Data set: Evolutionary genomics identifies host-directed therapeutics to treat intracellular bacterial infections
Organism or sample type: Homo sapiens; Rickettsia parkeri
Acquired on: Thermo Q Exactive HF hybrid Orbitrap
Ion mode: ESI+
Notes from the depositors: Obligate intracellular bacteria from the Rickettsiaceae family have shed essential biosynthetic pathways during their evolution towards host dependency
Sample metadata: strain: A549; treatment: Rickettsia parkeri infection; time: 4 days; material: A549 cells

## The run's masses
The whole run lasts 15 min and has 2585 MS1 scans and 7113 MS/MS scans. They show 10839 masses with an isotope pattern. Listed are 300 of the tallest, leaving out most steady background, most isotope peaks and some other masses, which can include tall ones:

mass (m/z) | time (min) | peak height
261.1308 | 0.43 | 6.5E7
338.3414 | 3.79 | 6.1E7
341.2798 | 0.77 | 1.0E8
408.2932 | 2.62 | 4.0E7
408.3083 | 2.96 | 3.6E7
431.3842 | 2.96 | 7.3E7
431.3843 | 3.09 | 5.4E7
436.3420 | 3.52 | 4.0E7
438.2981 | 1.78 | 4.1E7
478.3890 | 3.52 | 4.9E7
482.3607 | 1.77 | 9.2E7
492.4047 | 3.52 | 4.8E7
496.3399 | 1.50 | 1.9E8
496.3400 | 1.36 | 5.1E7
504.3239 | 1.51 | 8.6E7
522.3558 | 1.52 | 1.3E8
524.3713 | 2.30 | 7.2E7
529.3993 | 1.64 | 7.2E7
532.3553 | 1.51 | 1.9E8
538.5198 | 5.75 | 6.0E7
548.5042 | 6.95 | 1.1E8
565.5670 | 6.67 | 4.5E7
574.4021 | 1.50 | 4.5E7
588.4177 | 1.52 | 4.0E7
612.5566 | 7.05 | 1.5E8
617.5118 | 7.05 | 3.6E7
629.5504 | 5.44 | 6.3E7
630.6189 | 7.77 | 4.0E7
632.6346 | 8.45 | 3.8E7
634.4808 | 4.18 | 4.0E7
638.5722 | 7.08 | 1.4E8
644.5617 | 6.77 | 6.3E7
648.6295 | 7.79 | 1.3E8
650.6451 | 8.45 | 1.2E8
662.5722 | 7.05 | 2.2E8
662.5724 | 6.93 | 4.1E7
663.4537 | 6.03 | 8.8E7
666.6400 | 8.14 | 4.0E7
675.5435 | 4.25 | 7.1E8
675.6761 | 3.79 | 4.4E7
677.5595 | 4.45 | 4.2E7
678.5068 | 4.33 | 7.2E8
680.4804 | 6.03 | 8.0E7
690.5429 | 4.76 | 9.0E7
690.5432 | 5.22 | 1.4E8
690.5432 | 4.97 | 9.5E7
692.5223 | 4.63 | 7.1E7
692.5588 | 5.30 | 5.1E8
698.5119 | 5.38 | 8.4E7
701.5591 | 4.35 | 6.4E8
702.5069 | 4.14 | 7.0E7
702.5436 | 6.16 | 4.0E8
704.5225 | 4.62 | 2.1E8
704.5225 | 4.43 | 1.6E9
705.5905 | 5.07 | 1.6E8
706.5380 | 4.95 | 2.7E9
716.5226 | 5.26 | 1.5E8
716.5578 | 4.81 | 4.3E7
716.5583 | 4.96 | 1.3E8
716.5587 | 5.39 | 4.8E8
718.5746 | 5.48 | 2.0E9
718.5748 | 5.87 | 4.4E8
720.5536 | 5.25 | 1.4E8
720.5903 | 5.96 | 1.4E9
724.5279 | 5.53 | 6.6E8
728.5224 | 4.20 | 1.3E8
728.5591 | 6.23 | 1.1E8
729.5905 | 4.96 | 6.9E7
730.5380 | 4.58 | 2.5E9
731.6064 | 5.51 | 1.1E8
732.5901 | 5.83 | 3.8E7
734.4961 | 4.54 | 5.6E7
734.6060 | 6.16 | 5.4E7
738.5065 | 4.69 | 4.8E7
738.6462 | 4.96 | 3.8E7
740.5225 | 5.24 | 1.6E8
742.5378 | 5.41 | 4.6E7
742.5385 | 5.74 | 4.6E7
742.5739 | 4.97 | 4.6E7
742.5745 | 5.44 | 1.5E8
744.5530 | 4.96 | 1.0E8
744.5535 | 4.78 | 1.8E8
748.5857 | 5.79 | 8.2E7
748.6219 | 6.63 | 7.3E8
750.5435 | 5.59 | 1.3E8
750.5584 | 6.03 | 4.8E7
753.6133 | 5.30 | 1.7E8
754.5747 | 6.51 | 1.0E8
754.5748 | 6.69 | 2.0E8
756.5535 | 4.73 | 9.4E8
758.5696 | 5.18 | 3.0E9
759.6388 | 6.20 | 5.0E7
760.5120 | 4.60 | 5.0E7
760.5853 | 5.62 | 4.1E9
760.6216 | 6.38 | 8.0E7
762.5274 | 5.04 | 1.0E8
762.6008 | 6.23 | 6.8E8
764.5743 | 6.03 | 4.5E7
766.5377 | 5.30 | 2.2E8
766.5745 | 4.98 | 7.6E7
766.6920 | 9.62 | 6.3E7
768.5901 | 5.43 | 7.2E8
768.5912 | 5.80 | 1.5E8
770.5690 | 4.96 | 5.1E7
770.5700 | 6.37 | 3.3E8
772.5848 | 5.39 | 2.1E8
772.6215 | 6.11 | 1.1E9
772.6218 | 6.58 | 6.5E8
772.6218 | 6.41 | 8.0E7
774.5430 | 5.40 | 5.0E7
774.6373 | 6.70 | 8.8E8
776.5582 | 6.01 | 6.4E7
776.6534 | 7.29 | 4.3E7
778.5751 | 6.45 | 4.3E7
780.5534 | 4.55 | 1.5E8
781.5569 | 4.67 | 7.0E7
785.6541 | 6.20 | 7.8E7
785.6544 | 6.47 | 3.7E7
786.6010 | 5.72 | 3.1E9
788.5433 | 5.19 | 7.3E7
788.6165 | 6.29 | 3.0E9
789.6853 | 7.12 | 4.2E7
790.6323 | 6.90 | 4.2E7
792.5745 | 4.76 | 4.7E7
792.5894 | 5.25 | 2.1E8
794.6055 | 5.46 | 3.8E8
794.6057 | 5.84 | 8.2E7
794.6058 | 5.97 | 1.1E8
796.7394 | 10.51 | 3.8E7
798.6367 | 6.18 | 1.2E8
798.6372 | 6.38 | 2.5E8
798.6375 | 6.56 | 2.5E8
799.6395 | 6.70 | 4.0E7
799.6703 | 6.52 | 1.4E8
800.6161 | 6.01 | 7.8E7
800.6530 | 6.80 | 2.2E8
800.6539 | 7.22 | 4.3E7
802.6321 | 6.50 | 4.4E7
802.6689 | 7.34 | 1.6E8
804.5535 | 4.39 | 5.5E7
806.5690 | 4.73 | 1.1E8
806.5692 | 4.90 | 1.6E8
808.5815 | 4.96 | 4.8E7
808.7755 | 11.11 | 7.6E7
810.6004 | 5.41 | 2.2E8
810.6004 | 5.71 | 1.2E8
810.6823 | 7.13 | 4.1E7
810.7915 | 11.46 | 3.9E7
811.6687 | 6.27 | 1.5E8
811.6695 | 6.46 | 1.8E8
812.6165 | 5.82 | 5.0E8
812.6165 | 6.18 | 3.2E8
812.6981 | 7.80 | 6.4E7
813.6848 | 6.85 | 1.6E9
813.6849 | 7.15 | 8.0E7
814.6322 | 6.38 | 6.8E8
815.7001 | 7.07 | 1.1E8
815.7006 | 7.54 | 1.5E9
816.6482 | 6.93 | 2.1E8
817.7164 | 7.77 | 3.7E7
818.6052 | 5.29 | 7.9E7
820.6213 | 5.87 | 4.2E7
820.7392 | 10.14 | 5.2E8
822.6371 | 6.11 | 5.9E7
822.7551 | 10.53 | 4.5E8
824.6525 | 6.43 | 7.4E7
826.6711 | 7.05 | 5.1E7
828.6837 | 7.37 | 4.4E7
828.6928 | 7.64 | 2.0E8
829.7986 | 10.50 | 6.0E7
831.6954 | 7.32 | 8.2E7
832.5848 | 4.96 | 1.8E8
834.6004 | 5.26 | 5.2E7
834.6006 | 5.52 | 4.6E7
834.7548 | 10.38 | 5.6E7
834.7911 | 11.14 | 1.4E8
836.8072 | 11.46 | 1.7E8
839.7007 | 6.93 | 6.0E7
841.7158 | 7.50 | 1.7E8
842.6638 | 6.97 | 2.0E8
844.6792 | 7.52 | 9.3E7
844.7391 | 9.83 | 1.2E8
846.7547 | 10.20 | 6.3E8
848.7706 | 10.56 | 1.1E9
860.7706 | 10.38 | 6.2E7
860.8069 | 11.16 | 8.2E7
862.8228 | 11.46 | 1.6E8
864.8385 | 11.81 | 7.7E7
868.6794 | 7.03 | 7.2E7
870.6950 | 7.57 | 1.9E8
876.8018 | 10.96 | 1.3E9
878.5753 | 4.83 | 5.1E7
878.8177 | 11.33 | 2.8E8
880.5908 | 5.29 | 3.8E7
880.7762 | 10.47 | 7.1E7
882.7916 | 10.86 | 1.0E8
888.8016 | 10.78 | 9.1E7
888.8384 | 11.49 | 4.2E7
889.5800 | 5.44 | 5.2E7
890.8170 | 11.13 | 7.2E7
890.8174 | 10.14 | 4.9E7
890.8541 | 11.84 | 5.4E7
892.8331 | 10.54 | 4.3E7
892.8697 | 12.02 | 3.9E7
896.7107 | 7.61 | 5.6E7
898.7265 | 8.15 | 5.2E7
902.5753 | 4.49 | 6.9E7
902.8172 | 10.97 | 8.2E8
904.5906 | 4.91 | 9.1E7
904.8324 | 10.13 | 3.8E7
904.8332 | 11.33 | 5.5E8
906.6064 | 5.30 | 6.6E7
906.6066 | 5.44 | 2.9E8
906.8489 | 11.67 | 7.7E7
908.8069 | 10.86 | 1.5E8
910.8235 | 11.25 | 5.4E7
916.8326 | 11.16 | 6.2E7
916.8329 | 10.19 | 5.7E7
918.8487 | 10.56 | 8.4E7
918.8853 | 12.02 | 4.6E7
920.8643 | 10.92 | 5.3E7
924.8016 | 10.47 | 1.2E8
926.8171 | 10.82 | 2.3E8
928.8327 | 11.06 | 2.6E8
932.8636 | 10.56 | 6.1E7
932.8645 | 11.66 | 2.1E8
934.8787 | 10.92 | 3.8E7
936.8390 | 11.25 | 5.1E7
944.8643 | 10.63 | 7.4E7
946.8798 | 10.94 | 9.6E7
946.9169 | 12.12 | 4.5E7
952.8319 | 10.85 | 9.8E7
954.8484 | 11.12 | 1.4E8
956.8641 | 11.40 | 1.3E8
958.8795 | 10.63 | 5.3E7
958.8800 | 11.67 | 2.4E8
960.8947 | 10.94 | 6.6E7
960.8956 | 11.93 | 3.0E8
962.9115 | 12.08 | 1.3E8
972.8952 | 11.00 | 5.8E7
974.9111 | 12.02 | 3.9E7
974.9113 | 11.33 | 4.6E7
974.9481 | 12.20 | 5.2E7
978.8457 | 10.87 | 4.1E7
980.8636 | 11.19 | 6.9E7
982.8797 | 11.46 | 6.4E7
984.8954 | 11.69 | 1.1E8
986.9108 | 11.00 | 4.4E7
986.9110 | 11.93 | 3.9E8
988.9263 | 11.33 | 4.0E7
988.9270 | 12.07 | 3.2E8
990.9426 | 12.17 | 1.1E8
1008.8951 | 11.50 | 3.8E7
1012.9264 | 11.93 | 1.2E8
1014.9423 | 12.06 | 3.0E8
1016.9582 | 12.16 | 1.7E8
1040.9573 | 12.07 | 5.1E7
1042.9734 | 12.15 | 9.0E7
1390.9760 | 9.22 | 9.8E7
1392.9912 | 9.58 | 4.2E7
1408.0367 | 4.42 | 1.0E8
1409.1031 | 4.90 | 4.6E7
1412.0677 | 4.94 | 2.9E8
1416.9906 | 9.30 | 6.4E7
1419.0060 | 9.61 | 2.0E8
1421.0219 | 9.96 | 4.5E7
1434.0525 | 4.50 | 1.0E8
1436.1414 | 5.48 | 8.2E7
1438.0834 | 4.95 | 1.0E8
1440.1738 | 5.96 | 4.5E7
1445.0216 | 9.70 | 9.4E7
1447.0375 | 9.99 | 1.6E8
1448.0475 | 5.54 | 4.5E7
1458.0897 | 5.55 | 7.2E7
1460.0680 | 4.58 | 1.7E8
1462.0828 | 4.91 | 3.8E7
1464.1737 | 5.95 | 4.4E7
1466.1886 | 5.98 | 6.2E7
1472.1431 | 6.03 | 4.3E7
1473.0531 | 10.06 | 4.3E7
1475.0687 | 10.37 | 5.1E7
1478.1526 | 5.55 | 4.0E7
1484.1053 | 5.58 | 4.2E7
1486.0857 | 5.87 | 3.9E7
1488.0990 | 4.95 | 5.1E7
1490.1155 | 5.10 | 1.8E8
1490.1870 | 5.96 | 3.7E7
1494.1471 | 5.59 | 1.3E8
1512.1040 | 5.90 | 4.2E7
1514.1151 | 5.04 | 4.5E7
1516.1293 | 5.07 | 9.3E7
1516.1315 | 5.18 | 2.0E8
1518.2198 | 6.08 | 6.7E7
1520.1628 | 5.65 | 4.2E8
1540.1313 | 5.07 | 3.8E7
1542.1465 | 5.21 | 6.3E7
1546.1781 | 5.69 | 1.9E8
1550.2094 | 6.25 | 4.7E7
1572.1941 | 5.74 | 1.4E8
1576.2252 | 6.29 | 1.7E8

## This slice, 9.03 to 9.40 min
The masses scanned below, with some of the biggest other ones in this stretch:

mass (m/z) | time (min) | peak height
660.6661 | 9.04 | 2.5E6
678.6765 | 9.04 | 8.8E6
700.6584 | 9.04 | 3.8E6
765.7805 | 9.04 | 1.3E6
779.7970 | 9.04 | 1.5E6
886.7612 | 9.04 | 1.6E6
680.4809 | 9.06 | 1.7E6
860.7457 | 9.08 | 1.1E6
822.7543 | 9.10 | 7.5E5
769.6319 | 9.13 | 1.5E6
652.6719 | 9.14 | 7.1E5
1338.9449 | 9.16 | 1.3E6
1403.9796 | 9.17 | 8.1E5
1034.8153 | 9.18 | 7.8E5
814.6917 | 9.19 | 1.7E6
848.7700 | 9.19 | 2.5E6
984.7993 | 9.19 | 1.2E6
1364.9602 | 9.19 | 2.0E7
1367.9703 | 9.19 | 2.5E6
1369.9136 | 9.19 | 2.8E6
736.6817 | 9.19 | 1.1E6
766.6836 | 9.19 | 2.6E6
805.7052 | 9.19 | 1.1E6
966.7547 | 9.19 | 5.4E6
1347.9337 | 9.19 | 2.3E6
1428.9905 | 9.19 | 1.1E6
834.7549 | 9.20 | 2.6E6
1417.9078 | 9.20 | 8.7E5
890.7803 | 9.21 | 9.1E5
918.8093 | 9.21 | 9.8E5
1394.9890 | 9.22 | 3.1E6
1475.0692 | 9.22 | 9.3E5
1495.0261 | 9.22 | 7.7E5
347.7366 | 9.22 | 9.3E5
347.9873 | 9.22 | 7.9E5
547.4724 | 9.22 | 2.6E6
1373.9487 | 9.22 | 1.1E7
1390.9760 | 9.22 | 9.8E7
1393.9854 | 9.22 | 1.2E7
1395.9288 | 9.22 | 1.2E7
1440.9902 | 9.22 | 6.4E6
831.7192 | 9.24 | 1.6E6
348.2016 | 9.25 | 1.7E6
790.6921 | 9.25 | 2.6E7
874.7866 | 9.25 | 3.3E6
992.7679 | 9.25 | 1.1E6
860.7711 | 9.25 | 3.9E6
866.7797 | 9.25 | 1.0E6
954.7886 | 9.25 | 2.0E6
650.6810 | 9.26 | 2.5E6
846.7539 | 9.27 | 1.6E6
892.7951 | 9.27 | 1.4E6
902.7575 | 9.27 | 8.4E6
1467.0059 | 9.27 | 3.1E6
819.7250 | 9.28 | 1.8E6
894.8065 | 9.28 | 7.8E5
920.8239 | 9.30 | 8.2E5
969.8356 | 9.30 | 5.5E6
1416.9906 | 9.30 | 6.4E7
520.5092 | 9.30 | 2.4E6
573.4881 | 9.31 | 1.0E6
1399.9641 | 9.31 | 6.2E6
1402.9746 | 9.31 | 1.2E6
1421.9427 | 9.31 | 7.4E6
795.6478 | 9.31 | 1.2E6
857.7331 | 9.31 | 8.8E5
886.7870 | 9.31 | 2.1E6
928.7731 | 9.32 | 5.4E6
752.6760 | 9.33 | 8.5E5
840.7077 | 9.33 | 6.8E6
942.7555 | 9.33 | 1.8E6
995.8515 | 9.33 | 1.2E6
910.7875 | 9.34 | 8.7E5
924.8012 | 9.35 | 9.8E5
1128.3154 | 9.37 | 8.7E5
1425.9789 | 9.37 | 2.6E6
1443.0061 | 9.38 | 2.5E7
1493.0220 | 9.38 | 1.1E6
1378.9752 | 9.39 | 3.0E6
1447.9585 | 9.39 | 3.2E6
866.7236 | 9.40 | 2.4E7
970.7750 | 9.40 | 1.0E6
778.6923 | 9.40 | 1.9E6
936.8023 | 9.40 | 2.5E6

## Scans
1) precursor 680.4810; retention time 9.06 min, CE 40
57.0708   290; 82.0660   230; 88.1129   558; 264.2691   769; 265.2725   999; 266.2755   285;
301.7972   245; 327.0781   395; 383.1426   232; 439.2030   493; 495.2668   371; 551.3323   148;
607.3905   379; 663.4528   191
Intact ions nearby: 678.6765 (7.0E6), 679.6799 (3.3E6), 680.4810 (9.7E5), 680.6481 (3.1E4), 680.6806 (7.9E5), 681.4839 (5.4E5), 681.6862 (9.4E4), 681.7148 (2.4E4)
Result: Tentative composition C42H67NO4P+.

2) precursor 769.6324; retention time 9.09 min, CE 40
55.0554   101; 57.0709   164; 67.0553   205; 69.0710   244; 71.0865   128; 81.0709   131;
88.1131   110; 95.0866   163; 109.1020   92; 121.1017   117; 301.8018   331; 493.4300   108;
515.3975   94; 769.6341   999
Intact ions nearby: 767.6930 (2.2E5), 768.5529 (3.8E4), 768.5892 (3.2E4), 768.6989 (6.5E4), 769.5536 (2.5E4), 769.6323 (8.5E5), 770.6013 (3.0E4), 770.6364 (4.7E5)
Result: Ion formula C47H86NaO6+; adduct and structure open. Likely class: Glycerolipids. A better scan would help confirm this.
Peaks:
- 769.6341 = precursor
- 493.4300 = C31H57O4+
- 121.1017 = C9H13+
- 109.1020 = C8H13+
- 95.0866 = C7H11+
- 81.0709 = C6H9+
- 71.0865 = C5H11+
- 69.0710 = C5H9+
- 67.0553 = C5H7+
- 57.0709 = C4H9+
- 55.0554 = C4H7+

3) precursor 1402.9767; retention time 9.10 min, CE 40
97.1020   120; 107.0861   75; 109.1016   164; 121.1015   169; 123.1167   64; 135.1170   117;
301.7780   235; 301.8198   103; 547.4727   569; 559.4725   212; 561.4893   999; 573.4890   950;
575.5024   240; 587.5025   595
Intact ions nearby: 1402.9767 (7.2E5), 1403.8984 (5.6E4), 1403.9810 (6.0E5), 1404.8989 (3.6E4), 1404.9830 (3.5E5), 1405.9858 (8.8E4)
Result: Small ions: 121.1015 C9H13+, 109.1016 C8H13+, 107.0861 C8H11+, 97.1020 C7H13+.

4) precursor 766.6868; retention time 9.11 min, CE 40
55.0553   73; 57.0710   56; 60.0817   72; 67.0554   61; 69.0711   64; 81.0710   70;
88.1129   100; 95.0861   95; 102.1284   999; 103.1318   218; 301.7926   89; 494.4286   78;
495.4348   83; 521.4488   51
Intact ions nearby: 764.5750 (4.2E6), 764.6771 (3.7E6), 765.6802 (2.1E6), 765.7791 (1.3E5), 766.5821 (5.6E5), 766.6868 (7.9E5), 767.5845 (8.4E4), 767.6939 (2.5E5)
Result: Small ions: 102.1284 C6H16N+, 95.0861 C7H11+, 88.1129 C5H14N+, 60.0817 C3H10N+.

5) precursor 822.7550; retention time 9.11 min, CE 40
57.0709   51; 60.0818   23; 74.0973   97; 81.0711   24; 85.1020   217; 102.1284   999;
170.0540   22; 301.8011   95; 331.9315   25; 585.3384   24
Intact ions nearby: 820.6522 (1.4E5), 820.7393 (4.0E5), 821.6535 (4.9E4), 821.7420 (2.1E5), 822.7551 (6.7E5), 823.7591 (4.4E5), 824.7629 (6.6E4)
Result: Tentative composition C51H100NO6+.
Peaks:
- 85.1020 = C6H13+
- 57.0709 = C4H9+

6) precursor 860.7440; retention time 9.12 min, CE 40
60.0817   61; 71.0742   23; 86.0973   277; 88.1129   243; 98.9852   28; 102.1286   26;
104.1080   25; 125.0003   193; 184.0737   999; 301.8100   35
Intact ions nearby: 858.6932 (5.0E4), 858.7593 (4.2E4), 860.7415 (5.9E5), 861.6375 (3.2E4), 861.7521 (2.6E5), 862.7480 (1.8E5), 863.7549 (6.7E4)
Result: [M+H]+ of PC O-42:0, C50H102NO7P (rule-based lipid annotation).
Peaks:
- 184.0737 = C5H15NO4P+
- 125.0003 = C2H6O4P+
- 88.1129 = C5H14N+
- 86.0973 = C5H12N+
- 60.0817 = C3H10N+

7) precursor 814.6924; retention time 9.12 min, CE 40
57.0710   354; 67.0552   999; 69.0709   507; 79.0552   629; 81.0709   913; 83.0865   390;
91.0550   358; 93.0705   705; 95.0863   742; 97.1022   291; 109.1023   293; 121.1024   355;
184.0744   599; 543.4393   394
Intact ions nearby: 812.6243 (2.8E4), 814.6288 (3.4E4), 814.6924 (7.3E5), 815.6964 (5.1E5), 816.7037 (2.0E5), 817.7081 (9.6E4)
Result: Small ions: 121.1024 C9H13+, 109.1023 C8H13+, 97.1022 C7H13+, 95.0863 C7H11+, 93.0705 C7H9+, 91.0550 C7H7+, 83.0865 C6H11+, 81.0709 C6H9+, 79.0552 C6H7+, 67.0552 C5H7+. Often a marker: 91.0550 (benzyl or tropylium); isomers are possible.

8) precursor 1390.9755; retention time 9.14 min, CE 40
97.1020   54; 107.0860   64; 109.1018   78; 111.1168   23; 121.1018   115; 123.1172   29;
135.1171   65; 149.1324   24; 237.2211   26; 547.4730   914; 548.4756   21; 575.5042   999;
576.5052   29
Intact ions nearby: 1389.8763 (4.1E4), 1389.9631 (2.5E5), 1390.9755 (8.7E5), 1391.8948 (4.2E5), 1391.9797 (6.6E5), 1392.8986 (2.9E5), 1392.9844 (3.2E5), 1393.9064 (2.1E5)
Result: Ion formula C75H142NO17P2+; adduct and structure open. Some main peaks are unassigned, so the spectrum may be mixed.

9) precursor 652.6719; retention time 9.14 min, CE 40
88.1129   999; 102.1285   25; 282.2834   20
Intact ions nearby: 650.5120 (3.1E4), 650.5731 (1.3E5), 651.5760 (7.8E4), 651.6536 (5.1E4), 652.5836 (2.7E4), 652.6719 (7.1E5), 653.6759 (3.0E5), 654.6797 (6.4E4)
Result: Small ions: 88.1129 C5H14N+. Formula candidates: C41H86N3O2+, score 0.37.

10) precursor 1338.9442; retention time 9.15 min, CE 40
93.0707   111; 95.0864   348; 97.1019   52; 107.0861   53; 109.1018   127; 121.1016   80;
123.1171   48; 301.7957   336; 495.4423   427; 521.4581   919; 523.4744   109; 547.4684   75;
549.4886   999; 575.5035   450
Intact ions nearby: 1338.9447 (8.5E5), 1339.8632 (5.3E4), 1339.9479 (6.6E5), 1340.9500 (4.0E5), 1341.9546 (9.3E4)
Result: Small ions: 121.1016 C9H13+, 109.1018 C8H13+, 107.0861 C8H11+, 97.1019 C7H13+, 95.0864 C7H11+, 93.0707 C7H9+.

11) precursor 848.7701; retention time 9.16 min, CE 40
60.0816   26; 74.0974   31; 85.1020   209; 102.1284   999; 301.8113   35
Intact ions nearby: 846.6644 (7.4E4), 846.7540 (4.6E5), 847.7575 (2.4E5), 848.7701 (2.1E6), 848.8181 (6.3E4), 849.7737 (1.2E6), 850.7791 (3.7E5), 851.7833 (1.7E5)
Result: Ion formula C53H102NO6+; adduct and structure open. Likely class: Glycerolipids.
Peaks:
- 85.1020 = C6H13+

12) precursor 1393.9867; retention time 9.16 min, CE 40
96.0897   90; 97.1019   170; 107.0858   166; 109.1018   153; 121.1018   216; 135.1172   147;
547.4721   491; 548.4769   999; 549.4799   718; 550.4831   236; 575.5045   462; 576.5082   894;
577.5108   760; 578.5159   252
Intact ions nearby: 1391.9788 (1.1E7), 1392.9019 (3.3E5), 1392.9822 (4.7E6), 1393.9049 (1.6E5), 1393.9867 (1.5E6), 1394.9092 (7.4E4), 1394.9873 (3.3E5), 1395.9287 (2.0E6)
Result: Small ions: 135.1172 C10H15+, 121.1018 C9H13+, 109.1018 C8H13+, 107.0858 C8H11+, 97.1019 C7H13+.

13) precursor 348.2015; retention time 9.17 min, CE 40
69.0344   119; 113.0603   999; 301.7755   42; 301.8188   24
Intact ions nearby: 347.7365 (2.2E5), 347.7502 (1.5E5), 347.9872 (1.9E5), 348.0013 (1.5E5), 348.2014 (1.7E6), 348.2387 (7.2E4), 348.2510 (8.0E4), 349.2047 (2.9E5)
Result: [M+NH4]+ of C16H26O7; a weak lead is Tetraethylene glycol dimethacrylate, C=C(C)C(=O)OCCOCCOCCOCCOC(=O)C(=C)C or something close to it. Likely class: Carboxylic acids and derivatives.
Candidates for C16H26O7 [M+NH4]+, with the chance of each:
- Tetraethylene glycol dimethacrylate, C=C(C)C(=O)OCCOCCOCCOCCOC(=O)C(=C)C, p=33%
- C=C(C)C(=O)OCCOCC(OCC)OCCOC(=O)C(=C)C, p=4%
- not listed, p=63%
Peaks:
- 113.0603 = C6H9O2+
- 69.0344 = C4H5O+

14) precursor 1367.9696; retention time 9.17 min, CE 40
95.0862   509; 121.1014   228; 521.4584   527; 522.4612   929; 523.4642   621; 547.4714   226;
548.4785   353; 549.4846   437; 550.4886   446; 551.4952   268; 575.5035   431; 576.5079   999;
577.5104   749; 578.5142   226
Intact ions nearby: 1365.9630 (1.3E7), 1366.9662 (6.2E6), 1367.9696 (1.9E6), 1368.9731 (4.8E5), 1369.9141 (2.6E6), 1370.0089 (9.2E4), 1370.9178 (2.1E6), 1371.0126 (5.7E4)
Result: Small ions: 121.1014 C9H13+, 95.0862 C7H11+.

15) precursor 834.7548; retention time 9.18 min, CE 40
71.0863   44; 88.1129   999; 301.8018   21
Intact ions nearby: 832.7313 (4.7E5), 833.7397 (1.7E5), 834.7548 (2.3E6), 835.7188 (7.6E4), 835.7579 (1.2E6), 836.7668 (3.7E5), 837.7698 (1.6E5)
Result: Tentative composition C52H100NO6+. Likely class: Glycerolipids.
Peaks:
- 71.0863 = C5H11+

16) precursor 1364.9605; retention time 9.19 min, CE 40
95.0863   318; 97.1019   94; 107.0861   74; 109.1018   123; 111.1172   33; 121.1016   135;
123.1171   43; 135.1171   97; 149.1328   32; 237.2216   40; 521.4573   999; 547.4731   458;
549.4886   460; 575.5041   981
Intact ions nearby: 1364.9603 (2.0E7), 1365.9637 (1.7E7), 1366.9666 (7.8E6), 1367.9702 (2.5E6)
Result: Tentative composition C73H140NO17P2+. Another ion of the same compound would help confirm this. Some main peaks are unassigned, so the spectrum may be mixed.

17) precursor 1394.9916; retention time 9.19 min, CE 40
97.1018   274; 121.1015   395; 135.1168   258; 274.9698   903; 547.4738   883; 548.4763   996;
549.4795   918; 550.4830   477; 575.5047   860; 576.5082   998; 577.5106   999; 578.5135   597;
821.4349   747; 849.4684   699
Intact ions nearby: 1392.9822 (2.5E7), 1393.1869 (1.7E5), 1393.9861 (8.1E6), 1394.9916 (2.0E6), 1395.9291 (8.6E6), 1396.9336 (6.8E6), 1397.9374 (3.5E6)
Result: Small ions: 121.1015 C9H13+, 97.1018 C7H13+.

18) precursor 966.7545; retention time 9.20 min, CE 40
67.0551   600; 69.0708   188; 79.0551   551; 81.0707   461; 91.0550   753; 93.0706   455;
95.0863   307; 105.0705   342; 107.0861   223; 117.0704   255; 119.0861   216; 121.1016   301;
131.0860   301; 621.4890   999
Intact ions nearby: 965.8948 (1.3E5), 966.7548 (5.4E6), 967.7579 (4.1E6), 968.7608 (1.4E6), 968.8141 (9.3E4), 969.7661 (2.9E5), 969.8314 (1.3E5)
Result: [M+NH4]+ of TG 60:13, C63H96O6 (rule-based lipid annotation).
Peaks:
- 131.0860 = C10H11+
- 121.1016 = C9H13+
- 119.0861 = C9H11+
- 117.0704 = C9H9+
- 107.0861 = C8H11+
- 105.0705 = C8H9+
- 95.0863 = C7H11+
- 93.0706 = C7H9+
- 91.0550 = C7H7+
- 81.0707 = C6H9+
- 79.0551 = C6H7+
- 69.0708 = C5H9+
- 67.0551 = C5H7+

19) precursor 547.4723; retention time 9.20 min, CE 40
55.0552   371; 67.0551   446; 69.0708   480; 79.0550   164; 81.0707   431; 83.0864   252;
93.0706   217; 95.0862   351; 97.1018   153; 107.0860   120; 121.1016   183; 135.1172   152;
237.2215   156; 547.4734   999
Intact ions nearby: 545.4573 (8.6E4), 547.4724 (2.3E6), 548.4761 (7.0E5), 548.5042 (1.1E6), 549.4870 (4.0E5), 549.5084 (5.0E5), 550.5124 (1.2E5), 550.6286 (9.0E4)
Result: Ion formula C35H63O4+; adduct and structure open. Likely class: Glycerolipids.
Peaks:
- 547.4734 = precursor
- 135.1172 = C10H15+
- 121.1016 = C9H13+
- 107.0860 = C8H11+
- 97.1018 = C7H13+
- 95.0862 = C7H11+
- 93.0706 = C7H9+
- 83.0864 = C6H11+
- 81.0707 = C6H9+
- 79.0550 = C6H7+
- 69.0708 = C5H9+
- 67.0551 = C5H7+
- 55.0552 = C4H7+

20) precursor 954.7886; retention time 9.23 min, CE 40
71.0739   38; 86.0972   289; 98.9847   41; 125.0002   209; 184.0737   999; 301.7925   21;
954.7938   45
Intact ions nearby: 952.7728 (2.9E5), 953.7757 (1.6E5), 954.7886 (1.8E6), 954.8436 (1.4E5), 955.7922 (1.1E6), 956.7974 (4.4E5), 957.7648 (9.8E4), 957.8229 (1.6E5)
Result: Lipid PC 48:2 (C56H108NO8P, [M+H]+); chains and positions are not fixed.
Peaks:
- 954.7938 = precursor
- 184.0737 = C5H15NO4P+
- 125.0002 = C2H6O4P+
- 98.9847 = H4O4P+
- 86.0972 = C5H12N+

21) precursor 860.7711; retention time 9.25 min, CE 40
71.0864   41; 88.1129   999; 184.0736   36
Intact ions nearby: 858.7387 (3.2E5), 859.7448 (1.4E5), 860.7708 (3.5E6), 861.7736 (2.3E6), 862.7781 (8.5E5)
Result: Tentative composition C54H102NO6+.
Peaks:
- 71.0864 = C5H11+

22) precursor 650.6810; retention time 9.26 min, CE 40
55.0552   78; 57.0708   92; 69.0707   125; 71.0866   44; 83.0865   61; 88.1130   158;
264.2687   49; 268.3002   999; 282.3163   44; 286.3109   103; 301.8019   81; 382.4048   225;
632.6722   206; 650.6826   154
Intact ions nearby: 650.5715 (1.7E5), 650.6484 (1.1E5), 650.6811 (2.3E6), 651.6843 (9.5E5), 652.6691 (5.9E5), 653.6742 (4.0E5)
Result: Tentative composition C43H88NO2+.

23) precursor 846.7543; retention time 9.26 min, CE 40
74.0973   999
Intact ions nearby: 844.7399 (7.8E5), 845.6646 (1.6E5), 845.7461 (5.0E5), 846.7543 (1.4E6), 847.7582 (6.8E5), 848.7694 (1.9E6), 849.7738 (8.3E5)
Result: Ion formula C53H100NO6+; adduct and structure open. Likely class: Glycerolipids.

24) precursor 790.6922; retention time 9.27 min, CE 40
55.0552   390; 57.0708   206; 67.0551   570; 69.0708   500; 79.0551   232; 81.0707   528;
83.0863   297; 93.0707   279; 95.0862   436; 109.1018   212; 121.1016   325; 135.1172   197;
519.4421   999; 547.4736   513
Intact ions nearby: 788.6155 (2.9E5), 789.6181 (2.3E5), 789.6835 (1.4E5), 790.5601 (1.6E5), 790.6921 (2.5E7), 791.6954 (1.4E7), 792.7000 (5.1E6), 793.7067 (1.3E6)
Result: Lipid: TG 46:3 (C49H88O6, [M+NH4]+).
Peaks:
- 135.1172 = C10H15+
- 121.1016 = C9H13+
- 109.1018 = C8H13+
- 95.0862 = C7H11+
- 93.0707 = C7H9+
- 83.0863 = C6H11+
- 81.0707 = C6H9+
- 79.0551 = C6H7+
- 69.0708 = C5H9+
- 67.0551 = C5H7+
- 57.0708 = C4H9+
- 55.0552 = C4H7+

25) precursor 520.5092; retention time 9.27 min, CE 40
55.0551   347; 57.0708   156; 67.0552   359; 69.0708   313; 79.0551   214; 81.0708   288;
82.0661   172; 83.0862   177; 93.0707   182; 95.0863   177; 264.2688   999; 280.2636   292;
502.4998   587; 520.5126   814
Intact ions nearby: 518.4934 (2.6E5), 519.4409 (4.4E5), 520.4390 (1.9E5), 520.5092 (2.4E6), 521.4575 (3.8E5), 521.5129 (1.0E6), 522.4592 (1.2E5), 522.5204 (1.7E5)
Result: Ion formula C34H66NO2+; adduct and structure open.
Peaks:
- 520.5126 = precursor
- 502.4998 = C34H64NO+ (loss of H2O)
- 95.0863 = C7H11+
- 93.0707 = C7H9+
- 83.0862 = C6H11+
- 82.0661 = C5H8N+
- 81.0708 = C6H9+
- 79.0551 = C6H7+
- 69.0708 = C5H9+
- 67.0552 = C5H7+
- 57.0708 = C4H9+
- 55.0551 = C4H7+

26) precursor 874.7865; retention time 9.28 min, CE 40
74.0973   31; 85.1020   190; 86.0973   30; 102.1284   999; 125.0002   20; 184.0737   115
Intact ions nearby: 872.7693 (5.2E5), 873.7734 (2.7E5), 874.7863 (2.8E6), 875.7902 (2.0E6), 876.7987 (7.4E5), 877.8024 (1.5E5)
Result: Ion formula C55H104NO6+; adduct and structure open. Likely class: Glycerolipids.
Peaks:
- 85.1020 = C6H13+

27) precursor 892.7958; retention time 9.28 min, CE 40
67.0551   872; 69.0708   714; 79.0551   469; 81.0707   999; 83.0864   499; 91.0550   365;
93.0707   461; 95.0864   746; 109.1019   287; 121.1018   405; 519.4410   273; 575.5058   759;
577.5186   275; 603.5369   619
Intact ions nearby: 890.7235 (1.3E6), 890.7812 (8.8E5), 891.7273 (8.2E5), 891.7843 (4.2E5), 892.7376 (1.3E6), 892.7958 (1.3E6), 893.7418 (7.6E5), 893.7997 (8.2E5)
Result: Likely formula C55H102O7 ([M+NH4]+, ion C55H106NO7+). The spectrum may be mixed.
Peaks:
- 603.5369 = C39H71O4+
- 575.5058 = C37H67O4+
- 121.1018 = C9H13+
- 109.1019 = C8H13+
- 95.0864 = C7H11+
- 93.0707 = C7H9+
- 91.0550 = C7H7+
- 83.0864 = C6H11+
- 81.0707 = C6H9+
- 79.0551 = C6H7+
- 69.0708 = C5H9+
- 67.0551 = C5H7+

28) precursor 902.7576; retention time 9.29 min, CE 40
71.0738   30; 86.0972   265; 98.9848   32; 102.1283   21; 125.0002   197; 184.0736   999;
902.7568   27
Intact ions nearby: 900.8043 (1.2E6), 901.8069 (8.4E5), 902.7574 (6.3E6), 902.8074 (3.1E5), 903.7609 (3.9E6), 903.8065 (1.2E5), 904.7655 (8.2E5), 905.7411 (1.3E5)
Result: Fragments are those of a phosphatidylcholine. Mass fits PC 44:0, C52H104NO8P, as [M+H]+.
Peaks:
- 902.7568 = precursor
- 184.0736 = C5H15NO4P+
- 125.0002 = C2H6O4P+
- 86.0972 = C5H12N+

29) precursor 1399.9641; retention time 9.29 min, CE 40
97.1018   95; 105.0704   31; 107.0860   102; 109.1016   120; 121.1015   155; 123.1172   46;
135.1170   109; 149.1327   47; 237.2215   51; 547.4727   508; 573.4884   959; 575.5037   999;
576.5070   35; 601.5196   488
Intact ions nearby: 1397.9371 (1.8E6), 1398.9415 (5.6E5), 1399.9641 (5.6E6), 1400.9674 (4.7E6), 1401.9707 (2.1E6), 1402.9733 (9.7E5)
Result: Tentative composition C77H141O17P2+. Some main peaks are unassigned, so the spectrum may be mixed.

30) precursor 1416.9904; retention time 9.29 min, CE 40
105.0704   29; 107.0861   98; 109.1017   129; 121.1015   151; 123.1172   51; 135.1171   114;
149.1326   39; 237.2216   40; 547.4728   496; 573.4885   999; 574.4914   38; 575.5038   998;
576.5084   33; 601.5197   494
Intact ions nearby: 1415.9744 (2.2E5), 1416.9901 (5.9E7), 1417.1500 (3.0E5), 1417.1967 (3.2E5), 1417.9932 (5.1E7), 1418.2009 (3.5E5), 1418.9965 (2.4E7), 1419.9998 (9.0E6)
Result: Appears at about the same time as scan 29, and together they fit one molecule, C77H140O17P2, as [M+H]+ there and [M+NH4]+ here. That would make the ion C77H144NO17P2+.

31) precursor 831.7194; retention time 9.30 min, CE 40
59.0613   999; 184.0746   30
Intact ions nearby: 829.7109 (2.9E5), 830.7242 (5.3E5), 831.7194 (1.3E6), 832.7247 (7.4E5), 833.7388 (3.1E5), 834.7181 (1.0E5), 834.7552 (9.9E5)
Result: Ion formula C51H95N2O6+; adduct and structure open. Another ion of the same compound would help confirm this.
Peaks:
- 59.0613 = C2H7N2+

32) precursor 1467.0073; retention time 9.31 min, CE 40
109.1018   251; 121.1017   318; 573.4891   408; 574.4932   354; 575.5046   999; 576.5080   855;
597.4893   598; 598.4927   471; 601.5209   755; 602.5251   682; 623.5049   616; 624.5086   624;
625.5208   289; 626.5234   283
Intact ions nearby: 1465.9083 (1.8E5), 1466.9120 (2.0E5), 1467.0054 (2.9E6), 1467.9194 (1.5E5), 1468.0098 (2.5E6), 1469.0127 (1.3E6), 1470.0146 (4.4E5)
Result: Tentative composition C81H146NO17P2+. Some main peaks are unassigned, so the spectrum may be mixed.

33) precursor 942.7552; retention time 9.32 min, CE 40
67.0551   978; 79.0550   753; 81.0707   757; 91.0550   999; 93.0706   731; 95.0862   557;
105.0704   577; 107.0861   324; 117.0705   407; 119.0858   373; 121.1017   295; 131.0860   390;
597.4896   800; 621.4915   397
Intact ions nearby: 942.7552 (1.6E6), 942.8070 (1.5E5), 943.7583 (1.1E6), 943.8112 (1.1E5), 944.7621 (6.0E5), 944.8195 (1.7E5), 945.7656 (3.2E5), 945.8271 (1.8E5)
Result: Ion formula C61H100NO6+; adduct and structure open.
Peaks:
- 621.4915 = C41H65O4+
- 597.4896 = C39H65O4+
- 131.0860 = C10H11+
- 121.1017 = C9H13+
- 119.0858 = C9H11+
- 117.0705 = C9H9+
- 107.0861 = C8H11+
- 105.0704 = C8H9+
- 95.0862 = C7H11+
- 93.0706 = C7H9+
- 91.0550 = C7H7+
- 81.0707 = C6H9+
- 79.0550 = C6H7+
- 67.0551 = C5H7+

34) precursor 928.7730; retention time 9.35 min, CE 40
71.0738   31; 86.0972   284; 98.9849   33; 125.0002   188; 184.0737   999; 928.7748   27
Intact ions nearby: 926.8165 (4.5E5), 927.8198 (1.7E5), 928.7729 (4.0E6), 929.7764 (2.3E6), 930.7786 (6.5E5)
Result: Lipid: PC 46:1 (C54H106NO8P, [M+H]+).
Peaks:
- 928.7748 = precursor
- 184.0737 = C5H15NO4P+
- 125.0002 = C2H6O4P+
- 86.0972 = C5H12N+

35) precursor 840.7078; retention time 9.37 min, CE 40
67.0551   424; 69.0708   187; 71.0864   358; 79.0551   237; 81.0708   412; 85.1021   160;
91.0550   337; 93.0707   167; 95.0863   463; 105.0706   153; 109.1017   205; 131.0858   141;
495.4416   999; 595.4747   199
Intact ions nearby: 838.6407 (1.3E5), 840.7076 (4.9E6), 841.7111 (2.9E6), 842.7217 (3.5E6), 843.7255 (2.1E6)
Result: Level 3: TG 50:6 | C53H90O6 | [M+NH4]+. Sum composition; the individual chains are not resolved.
Peaks:
- 595.4747 = C39H63O4+
- 131.0858 = C10H11+
- 109.1017 = C8H13+
- 105.0706 = C8H9+
- 95.0863 = C7H11+
- 93.0707 = C7H9+
- 91.0550 = C7H7+
- 85.1021 = C6H13+
- 81.0708 = C6H9+
- 79.0551 = C6H7+
- 71.0864 = C5H11+
- 69.0708 = C5H9+
- 67.0551 = C5H7+

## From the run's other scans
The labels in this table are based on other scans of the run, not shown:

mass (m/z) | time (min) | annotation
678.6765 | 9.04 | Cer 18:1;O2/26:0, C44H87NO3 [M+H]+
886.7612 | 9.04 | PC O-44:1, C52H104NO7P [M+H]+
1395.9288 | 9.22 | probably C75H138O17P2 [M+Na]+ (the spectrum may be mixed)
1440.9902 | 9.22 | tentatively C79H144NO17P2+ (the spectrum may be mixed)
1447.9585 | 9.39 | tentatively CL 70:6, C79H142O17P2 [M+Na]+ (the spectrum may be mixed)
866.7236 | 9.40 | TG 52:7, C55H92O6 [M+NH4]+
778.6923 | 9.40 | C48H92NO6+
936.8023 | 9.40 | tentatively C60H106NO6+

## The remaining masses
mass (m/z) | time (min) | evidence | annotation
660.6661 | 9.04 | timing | probably [M+H-H2O]+ of the molecule that gives 678.6765 (Cer 18:1;O2/26:0)
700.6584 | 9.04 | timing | probably [M+Na]+ of the molecule that gives 678.6765 (Cer 18:1;O2/26:0)
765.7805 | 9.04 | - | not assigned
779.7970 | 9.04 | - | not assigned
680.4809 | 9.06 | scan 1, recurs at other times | tentatively C42H67NO4P+ (perhaps background, or a peak's tail)
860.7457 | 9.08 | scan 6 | PC O-42:0, C50H102NO7P [M+H]+
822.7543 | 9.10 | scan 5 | tentatively C51H100NO6+
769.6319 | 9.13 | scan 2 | probably C47H86NaO6+
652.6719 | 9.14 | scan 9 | not assigned
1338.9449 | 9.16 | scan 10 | not assigned
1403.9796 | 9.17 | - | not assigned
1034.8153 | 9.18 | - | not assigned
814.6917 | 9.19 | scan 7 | not assigned
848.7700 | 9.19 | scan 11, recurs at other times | C53H102NO6+ (perhaps background, or a peak's tail)
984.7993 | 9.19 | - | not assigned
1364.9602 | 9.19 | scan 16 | tentatively C73H140NO17P2+ (the spectrum may be mixed), which with 1347.9337 and 1369.9136 fits [M+NH4]+ of C73H136O17P2
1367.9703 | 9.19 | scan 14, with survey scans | probably an isotope peak of 1364.9602
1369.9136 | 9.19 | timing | probably [M+Na]+ of the molecule that gives 1364.9602 (tentatively C73H136O17P2)
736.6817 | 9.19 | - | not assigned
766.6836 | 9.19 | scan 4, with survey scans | probably an isotope peak of 764.6765
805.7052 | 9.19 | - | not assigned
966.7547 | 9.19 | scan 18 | TG 60:13, C63H96O6 [M+NH4]+
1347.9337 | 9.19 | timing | probably [M+H]+ of the molecule that gives 1364.9602 (tentatively C73H136O17P2)
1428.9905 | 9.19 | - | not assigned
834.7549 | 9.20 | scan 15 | tentatively C52H100NO6+
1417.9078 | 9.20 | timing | probably [M+2Na-H]+ of the molecule that gives 1395.9288 (C75H138O17P2)
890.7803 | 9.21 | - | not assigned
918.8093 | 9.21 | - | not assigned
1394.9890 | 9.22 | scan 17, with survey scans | probably an isotope peak of 1390.9760
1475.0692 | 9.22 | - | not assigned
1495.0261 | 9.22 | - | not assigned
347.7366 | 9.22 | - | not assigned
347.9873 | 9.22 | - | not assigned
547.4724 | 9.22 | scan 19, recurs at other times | C35H63O4+ (perhaps background, or a peak's tail)
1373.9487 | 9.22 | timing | probably [M+H]+ of the molecule that gives 1395.9288 (C75H138O17P2)
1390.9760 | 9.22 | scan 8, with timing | probably [M+NH4]+ of the molecule that gives 1395.9288 (C75H138O17P2)
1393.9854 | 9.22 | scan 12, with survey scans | probably an isotope peak of 1390.9760
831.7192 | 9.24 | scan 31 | probably C51H95N2O6+
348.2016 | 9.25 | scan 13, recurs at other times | tentatively Tetraethylene glycol dimethacrylate or an isomer, C16H26O7 [M+NH4]+, usually a lab contaminant (perhaps background, or a peak's tail)
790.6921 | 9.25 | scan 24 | TG 46:3, C49H88O6 [M+NH4]+
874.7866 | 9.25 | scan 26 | C55H104NO6+
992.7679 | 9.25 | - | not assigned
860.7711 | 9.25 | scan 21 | tentatively C54H102NO6+
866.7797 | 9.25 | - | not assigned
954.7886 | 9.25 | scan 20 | PC 48:2, C56H108NO8P [M+H]+
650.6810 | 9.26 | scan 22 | tentatively C43H88NO2+
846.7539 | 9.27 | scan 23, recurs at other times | C53H100NO6+ (perhaps background, or a peak's tail)
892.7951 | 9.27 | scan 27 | probably C55H102O7 [M+NH4]+ (the spectrum may be mixed)
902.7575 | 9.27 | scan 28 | PC 44:0, C52H104NO8P [M+H]+
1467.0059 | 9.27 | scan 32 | tentatively C81H146NO17P2+ (the spectrum may be mixed)
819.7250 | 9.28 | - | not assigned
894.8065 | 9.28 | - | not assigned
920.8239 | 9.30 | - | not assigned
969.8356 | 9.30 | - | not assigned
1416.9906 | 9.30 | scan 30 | tentatively C77H144NO17P2+ (the spectrum may be mixed), which with 1399.9641 and 1421.9427 fits [M+NH4]+ of C77H140O17P2
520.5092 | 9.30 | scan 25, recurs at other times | C34H66NO2+ (perhaps background, or a peak's tail)
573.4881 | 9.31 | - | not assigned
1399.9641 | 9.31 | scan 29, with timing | probably [M+H]+ of the molecule that gives 1416.9906 (tentatively C77H140O17P2)
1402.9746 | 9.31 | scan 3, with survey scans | probably an isotope peak of 1399.9641
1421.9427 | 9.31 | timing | probably [M+Na]+ of the molecule that gives 1416.9906 (tentatively C77H140O17P2)
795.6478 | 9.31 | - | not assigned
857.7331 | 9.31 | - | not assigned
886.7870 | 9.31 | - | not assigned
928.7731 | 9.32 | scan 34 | PC 46:1, C54H106NO8P [M+H]+
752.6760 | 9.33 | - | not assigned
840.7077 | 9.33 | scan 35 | TG 50:6, C53H90O6 [M+NH4]+
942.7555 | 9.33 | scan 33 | C61H100NO6+
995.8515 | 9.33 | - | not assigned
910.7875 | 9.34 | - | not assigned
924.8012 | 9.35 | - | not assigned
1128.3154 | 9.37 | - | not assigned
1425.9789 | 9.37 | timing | probably [M+H]+ of the molecule that gives 1447.9585 (tentatively CL 70:6)
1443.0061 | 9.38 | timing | probably [M+NH4]+ of the molecule that gives 1447.9585 (tentatively CL 70:6)
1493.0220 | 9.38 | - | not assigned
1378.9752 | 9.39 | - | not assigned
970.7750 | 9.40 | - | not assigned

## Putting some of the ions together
- At 9.04 min, 3 masses probably come from one molecule, Cer 18:1;O2/26:0 (C44H87NO3): 678.6765 [M+H]+, 700.6584 [M+Na]+ and 660.6661 [M+H-H2O]+.
- At 9.19 min, 3 masses probably come from one molecule, C73H136O17P2: 1364.9602 [M+NH4]+, 1347.9337 [M+H]+ and 1369.9136 [M+Na]+.
- At 9.22 min, 4 masses probably come from one molecule, C75H138O17P2: 1395.9288 [M+Na]+, 1373.9487 [M+H]+, 1390.9760 [M+NH4]+ and 1417.9078 [M+2Na-H]+.
- At 9.30 min, 3 masses probably come from one molecule, C77H140O17P2: 1416.9906 [M+NH4]+, 1399.9641 [M+H]+ and 1421.9427 [M+Na]+.
- At 9.39 min, 3 masses probably come from one molecule, tentatively CL 70:6 (C79H142O17P2): 1447.9585 [M+Na]+, 1425.9789 [M+H]+ and 1443.0061 [M+NH4]+.